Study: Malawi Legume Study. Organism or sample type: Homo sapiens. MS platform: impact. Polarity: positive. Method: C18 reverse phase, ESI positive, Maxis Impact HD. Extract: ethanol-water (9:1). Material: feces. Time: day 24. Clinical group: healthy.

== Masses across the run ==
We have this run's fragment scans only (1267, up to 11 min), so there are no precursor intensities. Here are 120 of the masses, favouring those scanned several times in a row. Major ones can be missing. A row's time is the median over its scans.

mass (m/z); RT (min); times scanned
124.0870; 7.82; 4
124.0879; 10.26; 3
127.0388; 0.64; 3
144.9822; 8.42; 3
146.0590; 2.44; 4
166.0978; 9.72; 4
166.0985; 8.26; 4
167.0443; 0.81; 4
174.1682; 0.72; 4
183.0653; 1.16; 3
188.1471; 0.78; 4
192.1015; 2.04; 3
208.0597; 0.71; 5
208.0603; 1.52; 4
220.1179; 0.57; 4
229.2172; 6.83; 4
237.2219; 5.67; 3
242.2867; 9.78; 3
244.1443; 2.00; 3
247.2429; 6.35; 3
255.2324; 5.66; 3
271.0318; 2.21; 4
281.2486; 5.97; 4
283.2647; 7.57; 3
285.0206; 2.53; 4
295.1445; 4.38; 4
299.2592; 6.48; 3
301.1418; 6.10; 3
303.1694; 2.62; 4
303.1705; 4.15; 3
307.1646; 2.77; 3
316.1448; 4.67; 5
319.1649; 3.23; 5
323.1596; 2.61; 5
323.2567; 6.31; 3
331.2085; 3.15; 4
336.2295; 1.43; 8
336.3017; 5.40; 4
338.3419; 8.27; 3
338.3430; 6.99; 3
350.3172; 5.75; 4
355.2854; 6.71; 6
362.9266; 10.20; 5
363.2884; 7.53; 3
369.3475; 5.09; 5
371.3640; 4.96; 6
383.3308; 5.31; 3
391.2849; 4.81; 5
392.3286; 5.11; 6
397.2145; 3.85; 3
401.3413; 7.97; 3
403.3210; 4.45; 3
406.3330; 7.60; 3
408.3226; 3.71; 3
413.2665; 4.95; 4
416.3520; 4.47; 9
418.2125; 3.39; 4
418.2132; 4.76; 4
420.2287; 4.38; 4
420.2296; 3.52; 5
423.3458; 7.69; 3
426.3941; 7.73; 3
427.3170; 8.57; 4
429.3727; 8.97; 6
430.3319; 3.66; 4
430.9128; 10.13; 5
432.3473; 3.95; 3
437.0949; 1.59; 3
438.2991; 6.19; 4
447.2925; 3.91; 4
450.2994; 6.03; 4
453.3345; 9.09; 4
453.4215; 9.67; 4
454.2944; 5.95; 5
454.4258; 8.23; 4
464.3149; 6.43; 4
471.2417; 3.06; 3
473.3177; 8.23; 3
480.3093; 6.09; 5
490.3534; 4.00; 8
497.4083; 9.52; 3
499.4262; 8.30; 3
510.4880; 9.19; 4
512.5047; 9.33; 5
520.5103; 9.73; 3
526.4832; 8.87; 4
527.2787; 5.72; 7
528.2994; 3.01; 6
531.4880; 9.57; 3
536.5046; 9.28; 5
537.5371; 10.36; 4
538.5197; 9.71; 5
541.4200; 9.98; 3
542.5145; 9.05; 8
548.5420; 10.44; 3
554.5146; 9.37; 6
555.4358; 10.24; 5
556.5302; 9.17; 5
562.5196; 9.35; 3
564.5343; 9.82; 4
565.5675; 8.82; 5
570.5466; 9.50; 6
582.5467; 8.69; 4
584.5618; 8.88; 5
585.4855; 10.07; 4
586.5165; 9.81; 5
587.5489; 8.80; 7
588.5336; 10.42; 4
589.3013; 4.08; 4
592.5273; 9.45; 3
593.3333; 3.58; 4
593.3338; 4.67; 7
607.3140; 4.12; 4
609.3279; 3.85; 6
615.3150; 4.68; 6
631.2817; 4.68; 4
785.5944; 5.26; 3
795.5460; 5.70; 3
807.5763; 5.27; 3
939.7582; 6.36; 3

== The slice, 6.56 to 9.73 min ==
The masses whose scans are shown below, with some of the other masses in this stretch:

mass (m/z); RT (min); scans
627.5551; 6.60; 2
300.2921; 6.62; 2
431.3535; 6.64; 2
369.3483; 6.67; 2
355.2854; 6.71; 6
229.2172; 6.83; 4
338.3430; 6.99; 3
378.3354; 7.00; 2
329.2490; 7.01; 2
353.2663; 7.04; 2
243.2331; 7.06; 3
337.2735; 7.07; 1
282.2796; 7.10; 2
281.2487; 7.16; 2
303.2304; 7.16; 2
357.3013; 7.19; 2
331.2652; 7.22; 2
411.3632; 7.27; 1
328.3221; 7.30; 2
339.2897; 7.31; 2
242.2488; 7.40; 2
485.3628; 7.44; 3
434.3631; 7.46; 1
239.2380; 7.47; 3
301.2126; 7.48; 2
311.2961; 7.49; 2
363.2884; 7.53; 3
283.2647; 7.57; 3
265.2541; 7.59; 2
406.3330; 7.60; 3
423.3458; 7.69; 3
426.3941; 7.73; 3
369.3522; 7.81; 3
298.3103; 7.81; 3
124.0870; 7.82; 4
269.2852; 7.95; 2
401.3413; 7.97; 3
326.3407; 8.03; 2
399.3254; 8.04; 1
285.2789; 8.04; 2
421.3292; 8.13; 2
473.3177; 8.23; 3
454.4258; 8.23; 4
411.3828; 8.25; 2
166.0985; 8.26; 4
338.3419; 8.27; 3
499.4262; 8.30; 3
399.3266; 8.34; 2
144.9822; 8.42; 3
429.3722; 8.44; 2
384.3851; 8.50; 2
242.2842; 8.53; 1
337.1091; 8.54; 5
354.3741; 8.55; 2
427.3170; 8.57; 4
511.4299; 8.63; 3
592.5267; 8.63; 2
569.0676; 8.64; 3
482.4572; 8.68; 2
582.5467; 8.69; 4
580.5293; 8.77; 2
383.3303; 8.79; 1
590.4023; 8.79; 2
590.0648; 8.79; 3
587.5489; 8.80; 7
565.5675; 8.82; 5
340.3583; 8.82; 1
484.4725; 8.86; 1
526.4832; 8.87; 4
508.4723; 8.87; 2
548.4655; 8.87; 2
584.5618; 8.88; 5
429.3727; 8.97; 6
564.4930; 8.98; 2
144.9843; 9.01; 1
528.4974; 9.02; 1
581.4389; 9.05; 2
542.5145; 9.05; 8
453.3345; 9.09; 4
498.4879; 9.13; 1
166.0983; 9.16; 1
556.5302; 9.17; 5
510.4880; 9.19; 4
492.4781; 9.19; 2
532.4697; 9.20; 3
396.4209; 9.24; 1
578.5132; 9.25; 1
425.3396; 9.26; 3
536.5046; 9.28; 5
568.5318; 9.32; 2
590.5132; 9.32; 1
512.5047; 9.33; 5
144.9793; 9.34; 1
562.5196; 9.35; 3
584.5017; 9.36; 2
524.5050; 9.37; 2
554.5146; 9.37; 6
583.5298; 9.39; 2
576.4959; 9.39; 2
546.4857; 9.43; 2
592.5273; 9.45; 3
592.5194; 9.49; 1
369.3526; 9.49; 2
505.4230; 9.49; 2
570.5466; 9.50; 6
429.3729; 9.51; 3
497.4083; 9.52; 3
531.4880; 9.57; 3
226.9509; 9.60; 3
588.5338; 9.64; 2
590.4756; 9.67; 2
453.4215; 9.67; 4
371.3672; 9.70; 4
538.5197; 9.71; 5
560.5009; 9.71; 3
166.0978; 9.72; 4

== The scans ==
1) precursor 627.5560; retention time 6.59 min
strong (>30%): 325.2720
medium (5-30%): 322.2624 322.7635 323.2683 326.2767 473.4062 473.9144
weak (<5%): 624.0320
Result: Ion formula probably C38H75O6+.
Peaks:
325.2720 C20H37O3+

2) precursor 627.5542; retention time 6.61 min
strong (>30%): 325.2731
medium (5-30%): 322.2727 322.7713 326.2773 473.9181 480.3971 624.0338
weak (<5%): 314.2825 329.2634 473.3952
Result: Ion formula probably C38H75O6+. This scan alone may not settle the call.
Peaks:
325.2731 C20H37O3+

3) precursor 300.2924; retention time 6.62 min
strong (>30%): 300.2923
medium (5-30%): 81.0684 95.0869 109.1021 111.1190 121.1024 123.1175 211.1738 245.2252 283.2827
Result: No confident formula. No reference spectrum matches.

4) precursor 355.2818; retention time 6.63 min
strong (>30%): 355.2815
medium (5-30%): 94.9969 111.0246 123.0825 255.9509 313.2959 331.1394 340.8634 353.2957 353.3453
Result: Ion formula probably C19H40NaO4+. Another ion of the same compound would help confirm this.

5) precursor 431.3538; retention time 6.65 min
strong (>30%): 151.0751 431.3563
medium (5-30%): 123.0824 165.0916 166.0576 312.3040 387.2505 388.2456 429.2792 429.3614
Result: Candidate ion formulas, none certain: C28H47O3+ 0.34. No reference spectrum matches.

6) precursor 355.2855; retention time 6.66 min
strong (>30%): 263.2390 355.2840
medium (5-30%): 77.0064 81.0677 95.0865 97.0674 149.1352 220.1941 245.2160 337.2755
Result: Losses from the precursor: H2O to 337.2755. By mass alone: 95.0865 C7H11+. No confident formula. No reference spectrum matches.

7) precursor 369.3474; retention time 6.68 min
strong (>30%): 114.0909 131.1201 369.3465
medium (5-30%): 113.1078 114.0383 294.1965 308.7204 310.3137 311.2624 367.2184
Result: Likely formula C22H44N2O2 ([M+H]+, ion C22H45N2O2+).

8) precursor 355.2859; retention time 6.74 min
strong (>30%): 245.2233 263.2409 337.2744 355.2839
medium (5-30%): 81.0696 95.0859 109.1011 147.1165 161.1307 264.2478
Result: Composition C21H39O4+; not identified further.

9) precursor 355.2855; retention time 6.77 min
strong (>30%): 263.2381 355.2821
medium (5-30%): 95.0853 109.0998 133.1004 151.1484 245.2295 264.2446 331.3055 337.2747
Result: Probably MG 18:2, C21H38O4, as [M+H]+.

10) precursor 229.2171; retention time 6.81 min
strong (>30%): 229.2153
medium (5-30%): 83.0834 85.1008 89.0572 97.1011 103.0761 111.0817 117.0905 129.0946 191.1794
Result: Composition C14H29O2+; not identified further.

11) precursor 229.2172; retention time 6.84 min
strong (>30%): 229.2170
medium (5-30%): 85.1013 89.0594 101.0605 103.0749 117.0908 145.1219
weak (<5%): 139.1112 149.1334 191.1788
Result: Probably FA 14:0, C14H28O2, as [M+H]+.
Peaks:
229.2170 C14H29O2+ precursor
149.1334 C11H17+
145.1219 C8H17O2+
117.0908 C6H13O2+
103.0749 C5H11O2+
101.0605 C5H9O2+
85.1013 C6H13+

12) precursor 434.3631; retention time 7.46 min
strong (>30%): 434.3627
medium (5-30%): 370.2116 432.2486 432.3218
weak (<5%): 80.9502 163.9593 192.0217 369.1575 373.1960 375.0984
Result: Ion formula probably C27H48NO3+.

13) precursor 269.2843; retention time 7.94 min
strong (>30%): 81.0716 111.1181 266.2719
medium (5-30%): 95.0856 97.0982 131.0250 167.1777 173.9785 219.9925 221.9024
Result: Ion formula probably C18H37O+. This scan alone may not settle the call. Some main peaks are unassigned, so the spectrum may be mixed.

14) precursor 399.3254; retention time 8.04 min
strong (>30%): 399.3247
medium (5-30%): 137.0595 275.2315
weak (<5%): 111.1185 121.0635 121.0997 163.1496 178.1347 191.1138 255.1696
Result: Ion formula probably C27H43O2+. This scan alone may not settle the call.

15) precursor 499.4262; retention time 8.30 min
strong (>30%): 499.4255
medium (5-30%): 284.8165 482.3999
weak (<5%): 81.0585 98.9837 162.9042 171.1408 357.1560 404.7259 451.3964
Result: Ion formula probably C32H55N2O2+.

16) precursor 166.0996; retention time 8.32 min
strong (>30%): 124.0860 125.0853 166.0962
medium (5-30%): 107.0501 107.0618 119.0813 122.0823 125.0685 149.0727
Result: By mass alone: 107.0501 C7H7O+. No confident formula. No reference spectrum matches.

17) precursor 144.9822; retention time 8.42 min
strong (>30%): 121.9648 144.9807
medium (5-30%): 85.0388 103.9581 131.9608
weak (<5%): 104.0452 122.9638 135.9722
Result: Reads as inorganic or metal-containing ion.

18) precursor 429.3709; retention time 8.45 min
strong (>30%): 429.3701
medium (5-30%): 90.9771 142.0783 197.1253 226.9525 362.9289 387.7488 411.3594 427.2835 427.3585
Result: Ion formula probably C29H49O2+. This scan alone may not settle the call.

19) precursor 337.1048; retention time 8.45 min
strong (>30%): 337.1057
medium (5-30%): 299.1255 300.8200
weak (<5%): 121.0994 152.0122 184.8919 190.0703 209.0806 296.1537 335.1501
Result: Ion formula probably C18H18NaO5+. This scan alone may not settle the call.

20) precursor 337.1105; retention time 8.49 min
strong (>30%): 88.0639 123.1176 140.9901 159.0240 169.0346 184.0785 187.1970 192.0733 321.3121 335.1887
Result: By mass alone: 123.1176 C9H15+. No confident formula. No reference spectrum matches.

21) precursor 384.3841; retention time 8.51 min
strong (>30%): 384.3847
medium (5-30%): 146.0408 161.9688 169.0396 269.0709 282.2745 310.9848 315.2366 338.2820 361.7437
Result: Ion formula probably C24H50NO2+.

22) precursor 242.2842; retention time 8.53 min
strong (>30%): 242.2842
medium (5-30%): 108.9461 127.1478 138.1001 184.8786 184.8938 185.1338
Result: Ion formula probably C16H36N+.

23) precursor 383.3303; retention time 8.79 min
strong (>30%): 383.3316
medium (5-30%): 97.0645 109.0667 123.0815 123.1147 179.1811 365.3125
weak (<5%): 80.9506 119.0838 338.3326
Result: Ion formula probably C27H43O+. This scan alone may not settle the call.

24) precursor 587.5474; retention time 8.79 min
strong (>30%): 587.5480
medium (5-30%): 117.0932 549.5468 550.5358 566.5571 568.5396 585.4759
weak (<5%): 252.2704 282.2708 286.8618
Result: Ion formula probably C36H72N2NaO2+. Another ion of the same compound would help confirm this.

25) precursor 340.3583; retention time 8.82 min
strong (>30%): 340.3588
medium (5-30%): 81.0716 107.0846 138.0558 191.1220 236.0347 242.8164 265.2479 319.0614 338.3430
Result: Ion formula probably C22H46NO+.

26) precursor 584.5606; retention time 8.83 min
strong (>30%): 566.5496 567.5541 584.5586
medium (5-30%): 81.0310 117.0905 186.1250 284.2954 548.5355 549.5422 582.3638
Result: Likely formula C36H73NO4 ([M+H]+, ion C36H74NO4+). Likely class: Sphingolipids.
Peaks:
584.5586 C36H74NO4+ precursor
566.5496 C36H72NO3+
284.2954 C18H38NO+
117.0905 C6H13O2+

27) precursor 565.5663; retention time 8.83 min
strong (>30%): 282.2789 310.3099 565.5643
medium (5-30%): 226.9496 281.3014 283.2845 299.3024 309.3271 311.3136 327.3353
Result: [M+H]+ of C36H72N2O2; a weak lead is N-[2-(hexadecanoylamino)ethyl]octadecanamide, CCCCCCCCCCCCCCCCCC(=O)NCCNC(=O)CCCCCCCCCCCCCCC or something close to it. This scan alone may not settle the call.
Peaks:
565.5643 C36H73N2O2+ precursor
327.3353 C20H43N2O+
310.3099 C20H40NO+
309.3271 C20H41N2+
282.2789 C18H36NO+

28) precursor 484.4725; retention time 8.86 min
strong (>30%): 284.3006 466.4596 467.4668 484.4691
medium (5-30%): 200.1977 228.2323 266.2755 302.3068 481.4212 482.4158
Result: Likely formula C30H61NO3 ([M+H]+, ion C30H62NO3+). Likely class: Sphingolipids.
Peaks:
484.4691 C30H62NO3+ precursor
466.4596 C30H60NO2+
302.3068 C18H40NO2+
228.2323 C14H30NO+

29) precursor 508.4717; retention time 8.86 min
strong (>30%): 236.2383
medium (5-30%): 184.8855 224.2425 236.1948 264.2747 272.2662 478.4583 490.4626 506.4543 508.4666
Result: Probably Cer 32:2;O2, C32H61NO3, as [M+H]+.
Peaks:
508.4666 C32H62NO3+ precursor
490.4626 C32H60NO2+
236.2383 C16H30N+

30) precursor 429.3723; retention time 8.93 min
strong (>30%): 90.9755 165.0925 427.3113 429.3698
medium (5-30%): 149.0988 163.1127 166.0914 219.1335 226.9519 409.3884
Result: Ion formula probably C29H49O2+. Some main peaks are unassigned, so the spectrum may be mixed.

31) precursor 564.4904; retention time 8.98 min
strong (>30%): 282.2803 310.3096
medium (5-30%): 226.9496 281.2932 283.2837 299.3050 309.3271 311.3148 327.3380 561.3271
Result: Candidate ion formulas, none certain: C37H62N3O+ 0.16. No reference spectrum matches.

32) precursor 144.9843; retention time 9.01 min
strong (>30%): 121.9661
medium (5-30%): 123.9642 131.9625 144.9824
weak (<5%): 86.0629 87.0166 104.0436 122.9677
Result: Ion formula probably C5H2N2NaS+. This scan alone may not settle the call. Some main peaks are unassigned, so the spectrum may be mixed.

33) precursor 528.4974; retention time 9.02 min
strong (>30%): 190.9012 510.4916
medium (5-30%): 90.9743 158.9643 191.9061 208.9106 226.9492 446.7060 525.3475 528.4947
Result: Composition C32H66NO4+; not identified further. This scan alone may not settle the call. Some main peaks are unassigned, so the spectrum may be mixed.

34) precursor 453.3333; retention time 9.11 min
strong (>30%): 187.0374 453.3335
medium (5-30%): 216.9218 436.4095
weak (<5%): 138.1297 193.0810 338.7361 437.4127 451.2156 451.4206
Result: Ion formula probably C28H46NaO3+. This scan alone may not settle the call.
Peaks:
453.3335 C28H46NaO3+ precursor
187.0374 C9H8NaO3+

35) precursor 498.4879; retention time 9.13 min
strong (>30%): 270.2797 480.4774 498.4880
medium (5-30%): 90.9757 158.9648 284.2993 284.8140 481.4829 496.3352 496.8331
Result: Probably Cer 31:0;O2, C31H63NO3, as [M+H]+.

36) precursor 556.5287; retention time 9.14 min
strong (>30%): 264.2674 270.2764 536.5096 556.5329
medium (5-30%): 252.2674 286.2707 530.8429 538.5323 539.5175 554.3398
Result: Composition C34H70NO4+; not identified further. This scan alone may not settle the call.

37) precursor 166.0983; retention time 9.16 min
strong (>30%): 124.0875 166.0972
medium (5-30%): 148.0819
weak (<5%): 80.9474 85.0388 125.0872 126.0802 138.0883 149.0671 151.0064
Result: Likely formula C8H11N3O ([M+H]+, ion C8H12N3O+). Likely class: Organonitrogen compounds. This scan alone may not settle the call.
Peaks:
166.0972 C8H12N3O+ precursor
124.0875 C6H10N3+
85.0388 C3H5N2O+
Ranked candidates for C8H11N3O [M+H]+:
N-(2,5-dimethylpyrimidin-4-yl)acetamide, CC(=O)Nc1nc(C)ncc1C (in silico): 0.06
N-(2,6-dimethylpyrimidin-4-yl)acetamide, CC(=O)Nc1cc(C)nc(C)n1 (in silico): 0.05
N-(4,6-dimethylpyrimidin-2-yl)acetamide, CC(=O)Nc1nc(C)cc(C)n1: 0.05
something else: 0.84

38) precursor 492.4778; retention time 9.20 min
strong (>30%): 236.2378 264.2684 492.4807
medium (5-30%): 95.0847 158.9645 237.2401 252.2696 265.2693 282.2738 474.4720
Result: Composition C32H62NO2+; not identified further. This scan alone may not settle the call.
Peaks:
492.4807 C32H62NO2+ precursor
264.2684 C18H34N+
252.2696 C17H34N+
236.2378 C16H30N+
95.0847 C7H11+

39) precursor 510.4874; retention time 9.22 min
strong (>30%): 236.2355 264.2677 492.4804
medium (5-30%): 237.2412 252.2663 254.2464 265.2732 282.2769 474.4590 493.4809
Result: ceramide; Cer 32:1;O2; C32H63NO3; [M+H]+.
Peaks:
492.4804 C32H62NO2+
264.2677 C18H34N+
254.2464 C16H32NO+

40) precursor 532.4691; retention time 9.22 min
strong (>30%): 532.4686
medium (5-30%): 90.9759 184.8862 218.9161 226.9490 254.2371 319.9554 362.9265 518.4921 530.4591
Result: Appears at about the same time as scan 39, and the two masses fit one molecule, C32H63NO3, as [M+H]+ there and [M+Na]+ here. The ion is then C32H63NNaO3+.

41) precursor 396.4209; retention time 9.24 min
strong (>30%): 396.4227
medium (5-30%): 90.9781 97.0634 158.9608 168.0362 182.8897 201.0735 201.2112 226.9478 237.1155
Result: Ion formula probably C26H54NO+. This scan alone may not settle the call.

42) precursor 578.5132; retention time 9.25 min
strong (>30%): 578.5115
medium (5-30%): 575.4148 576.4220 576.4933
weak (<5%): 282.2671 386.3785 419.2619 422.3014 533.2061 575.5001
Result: Composition C34H69NNaO4+; not identified further. Another ion of the same compound would help confirm this.

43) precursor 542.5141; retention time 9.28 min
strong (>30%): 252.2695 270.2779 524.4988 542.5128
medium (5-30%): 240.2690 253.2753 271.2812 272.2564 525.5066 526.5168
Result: Composition C33H68NO4+; not identified further. This scan alone may not settle the call.

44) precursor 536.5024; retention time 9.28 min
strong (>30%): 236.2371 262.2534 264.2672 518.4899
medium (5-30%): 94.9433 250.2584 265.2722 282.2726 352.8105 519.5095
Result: Likely formula C34H65NO3 ([M+H]+, ion C34H66NO3+). Likely class: Sphingolipids.
Peaks:
518.4899 C34H64NO2+
264.2672 C18H34N+
262.2534 C18H32N+
236.2371 C16H30N+

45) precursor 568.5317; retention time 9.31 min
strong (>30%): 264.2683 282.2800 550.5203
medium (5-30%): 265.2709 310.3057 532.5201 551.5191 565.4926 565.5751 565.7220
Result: Likely formula C35H69NO4 ([M+H]+, ion C35H70NO4+). Likely class: Sphingolipids.
Peaks:
550.5203 C35H68NO3+
282.2800 C18H36NO+
264.2683 C18H34N+
Ranked candidates for C35H69NO4 [M+H]+:
CCCCCCCCCCCCCC=CC(O)C(CO)NC(=O)CCCCCCCCCCCCCCCOC: 0.33
something else: 0.67

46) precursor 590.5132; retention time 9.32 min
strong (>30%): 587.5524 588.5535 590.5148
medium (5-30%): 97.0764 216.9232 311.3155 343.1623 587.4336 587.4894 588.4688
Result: Comes out with scan 45, and the two masses fit one molecule, C35H69NO4, as [M+H]+ there and [M+Na]+ here. So this ion is probably C35H69NNaO4+.

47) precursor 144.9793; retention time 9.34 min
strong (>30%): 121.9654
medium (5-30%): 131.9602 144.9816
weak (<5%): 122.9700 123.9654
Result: Reads as inorganic or metal-containing ion.

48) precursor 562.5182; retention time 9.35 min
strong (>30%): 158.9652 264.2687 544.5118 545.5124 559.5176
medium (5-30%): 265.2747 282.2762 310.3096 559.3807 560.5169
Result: A weak lead: Cer 36:3;O2, C36H67NO3, [M+H]+.

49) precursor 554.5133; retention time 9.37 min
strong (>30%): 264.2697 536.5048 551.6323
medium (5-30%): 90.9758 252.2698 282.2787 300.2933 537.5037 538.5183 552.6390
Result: Composition C34H68NO4+; not identified further. Some main peaks are unassigned, so the spectrum may be mixed.

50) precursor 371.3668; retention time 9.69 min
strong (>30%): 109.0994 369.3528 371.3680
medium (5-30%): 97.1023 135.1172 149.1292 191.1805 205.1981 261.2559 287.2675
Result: Composition C27H47+; not identified further. This scan alone may not settle the call.

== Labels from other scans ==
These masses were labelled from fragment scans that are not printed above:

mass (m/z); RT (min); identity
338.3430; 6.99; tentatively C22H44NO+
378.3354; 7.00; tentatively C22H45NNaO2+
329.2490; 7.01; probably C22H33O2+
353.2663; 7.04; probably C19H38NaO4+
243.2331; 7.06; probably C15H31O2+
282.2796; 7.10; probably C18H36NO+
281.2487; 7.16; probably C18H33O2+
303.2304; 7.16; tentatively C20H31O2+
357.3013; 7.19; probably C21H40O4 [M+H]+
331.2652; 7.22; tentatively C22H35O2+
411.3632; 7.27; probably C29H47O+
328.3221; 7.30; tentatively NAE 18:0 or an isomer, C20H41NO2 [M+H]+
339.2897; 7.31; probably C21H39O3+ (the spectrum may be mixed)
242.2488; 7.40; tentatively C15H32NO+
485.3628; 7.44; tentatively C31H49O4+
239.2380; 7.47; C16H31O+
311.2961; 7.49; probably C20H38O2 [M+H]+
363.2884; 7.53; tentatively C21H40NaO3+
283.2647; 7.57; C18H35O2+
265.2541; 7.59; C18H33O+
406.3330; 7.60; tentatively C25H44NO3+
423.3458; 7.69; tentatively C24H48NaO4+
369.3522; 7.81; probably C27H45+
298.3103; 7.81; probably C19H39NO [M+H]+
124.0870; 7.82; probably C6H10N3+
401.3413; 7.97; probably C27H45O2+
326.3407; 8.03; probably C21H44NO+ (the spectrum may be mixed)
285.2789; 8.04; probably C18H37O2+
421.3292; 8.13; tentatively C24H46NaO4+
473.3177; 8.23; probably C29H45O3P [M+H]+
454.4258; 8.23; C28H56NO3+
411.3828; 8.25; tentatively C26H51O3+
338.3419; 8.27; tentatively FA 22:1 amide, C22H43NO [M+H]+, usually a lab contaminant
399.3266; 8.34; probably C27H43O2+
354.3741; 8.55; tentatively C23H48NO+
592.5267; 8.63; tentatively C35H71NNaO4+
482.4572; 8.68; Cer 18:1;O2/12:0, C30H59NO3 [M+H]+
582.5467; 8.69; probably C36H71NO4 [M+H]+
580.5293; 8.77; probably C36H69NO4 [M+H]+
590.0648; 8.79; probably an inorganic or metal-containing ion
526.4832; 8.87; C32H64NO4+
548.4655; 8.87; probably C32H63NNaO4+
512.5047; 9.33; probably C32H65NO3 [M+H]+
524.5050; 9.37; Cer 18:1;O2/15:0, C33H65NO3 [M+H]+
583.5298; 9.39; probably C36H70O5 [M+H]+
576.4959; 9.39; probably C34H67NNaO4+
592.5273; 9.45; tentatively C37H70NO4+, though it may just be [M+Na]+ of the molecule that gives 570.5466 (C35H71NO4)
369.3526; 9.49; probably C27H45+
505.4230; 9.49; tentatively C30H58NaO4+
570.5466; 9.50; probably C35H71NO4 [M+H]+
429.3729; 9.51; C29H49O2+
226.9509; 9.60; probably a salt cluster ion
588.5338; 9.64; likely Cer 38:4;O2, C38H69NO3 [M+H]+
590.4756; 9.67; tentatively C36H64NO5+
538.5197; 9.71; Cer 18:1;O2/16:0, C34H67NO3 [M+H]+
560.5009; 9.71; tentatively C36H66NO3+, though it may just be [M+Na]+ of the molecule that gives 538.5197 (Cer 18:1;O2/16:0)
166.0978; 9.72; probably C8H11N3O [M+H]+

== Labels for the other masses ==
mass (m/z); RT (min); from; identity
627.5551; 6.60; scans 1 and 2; tentatively C38H75O6+
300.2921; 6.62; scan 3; unlabelled
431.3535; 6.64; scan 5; unlabelled
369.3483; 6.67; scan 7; probably C22H44N2O2 [M+H]+
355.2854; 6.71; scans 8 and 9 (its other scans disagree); likely MG 18:2, C21H38O4 [M+H]+
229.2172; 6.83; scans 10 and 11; likely FA 14:0, C14H28O2 [M+H]+
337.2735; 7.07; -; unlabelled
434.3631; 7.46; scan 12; tentatively C27H48NO3+
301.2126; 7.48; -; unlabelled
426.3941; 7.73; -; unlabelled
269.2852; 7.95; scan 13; tentatively C18H37O+ (the spectrum may be mixed)
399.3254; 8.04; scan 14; tentatively C27H43O2+
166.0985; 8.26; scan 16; unlabelled
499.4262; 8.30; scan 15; tentatively C32H55N2O2+
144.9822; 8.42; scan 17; probably an inorganic or metal-containing ion
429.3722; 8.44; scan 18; tentatively C29H49O2+
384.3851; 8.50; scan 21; tentatively C24H50NO2+
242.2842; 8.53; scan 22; tentatively C16H36N+
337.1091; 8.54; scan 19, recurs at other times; tentatively C18H18NaO5+ (perhaps background, or a peak's tail)
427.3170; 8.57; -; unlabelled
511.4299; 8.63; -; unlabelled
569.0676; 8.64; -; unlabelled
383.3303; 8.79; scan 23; tentatively C27H43O+
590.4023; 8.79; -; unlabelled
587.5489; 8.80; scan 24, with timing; probably [M+Na]+ of the molecule that gives 565.5675 (tentatively N-[2-(hexadecanoylamino)ethyl]octadecanamide or an isomer), usually a lab contaminant
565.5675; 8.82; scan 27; tentatively N-[2-(hexadecanoylamino)ethyl]octadecanamide or an isomer, C36H72N2O2 [M+H]+, usually a lab contaminant
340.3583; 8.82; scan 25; tentatively C22H46NO+
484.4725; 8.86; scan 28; probably C30H61NO3 [M+H]+
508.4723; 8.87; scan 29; likely Cer 32:2;O2, C32H61NO3 [M+H]+
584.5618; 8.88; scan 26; probably C36H73NO4 [M+H]+
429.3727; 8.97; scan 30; tentatively C29H49O2+ (the spectrum may be mixed)
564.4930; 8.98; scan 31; unlabelled
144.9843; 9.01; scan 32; tentatively C5H2N2NaS+ (the spectrum may be mixed)
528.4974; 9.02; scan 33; probably C32H66NO4+ (the spectrum may be mixed)
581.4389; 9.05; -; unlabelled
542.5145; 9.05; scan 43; probably C33H68NO4+
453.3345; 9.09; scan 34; tentatively C28H46NaO3+
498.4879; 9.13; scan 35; likely Cer 31:0;O2, C31H63NO3 [M+H]+
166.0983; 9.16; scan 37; probably C8H11N3O [M+H]+
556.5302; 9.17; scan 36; probably C34H70NO4+
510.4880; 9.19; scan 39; Cer 32:1;O2, C32H63NO3 [M+H]+
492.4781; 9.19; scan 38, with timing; probably [M+H-H2O]+ of the molecule that gives 510.4880 (Cer 32:1;O2)
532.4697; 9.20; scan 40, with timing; probably [M+Na]+ of the molecule that gives 510.4880 (Cer 32:1;O2)
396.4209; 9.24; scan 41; tentatively C26H54NO+
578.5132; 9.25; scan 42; probably C34H69NNaO4+
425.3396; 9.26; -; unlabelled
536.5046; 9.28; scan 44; probably C34H65NO3 [M+H]+
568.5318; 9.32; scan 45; probably C35H69NO4 [M+H]+
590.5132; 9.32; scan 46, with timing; probably [M+Na]+ of the molecule that gives 568.5318 (C35H69NO4)
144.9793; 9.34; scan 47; probably an inorganic or metal-containing ion
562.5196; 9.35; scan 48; tentatively Cer 36:3;O2, C36H67NO3 [M+H]+
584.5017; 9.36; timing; probably [M+Na]+ of the molecule that gives 562.5196 (tentatively Cer 36:3;O2)
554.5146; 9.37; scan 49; probably C34H68NO4+ (the spectrum may be mixed)
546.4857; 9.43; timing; probably [M+Na]+ of the molecule that gives 524.5050 (Cer 18:1;O2/15:0)
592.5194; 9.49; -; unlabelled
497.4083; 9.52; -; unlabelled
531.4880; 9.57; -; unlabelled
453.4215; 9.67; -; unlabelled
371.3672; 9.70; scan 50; probably C27H47+

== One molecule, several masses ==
- At 8.82 min, 2 masses probably come from one molecule, tentatively N-[2-(hexadecanoylamino)ethyl]octadecanamide or an isomer (C36H72N2O2), usually a lab contaminant: 565.5675 [M+H]+ and 587.5489 [M+Na]+.
- At 9.19 min, 3 masses probably come from one molecule, Cer 32:1;O2 (C32H63NO3): 510.4880 [M+H]+, 532.4697 [M+Na]+ and 492.4781 [M+H-H2O]+.
- At 9.32 min, 2 masses probably come from one molecule, C35H69NO4: 568.5318 [M+H]+ and 590.5132 [M+Na]+.
- At 9.35 min, 2 masses probably come from one molecule, tentatively Cer 36:3;O2 (C36H67NO3): 562.5196 [M+H]+ and 584.5017 [M+Na]+.
- At 9.37 min, 2 masses probably come from one molecule, Cer 18:1;O2/15:0 (C33H65NO3): 524.5050 [M+H]+ and 546.4857 [M+Na]+.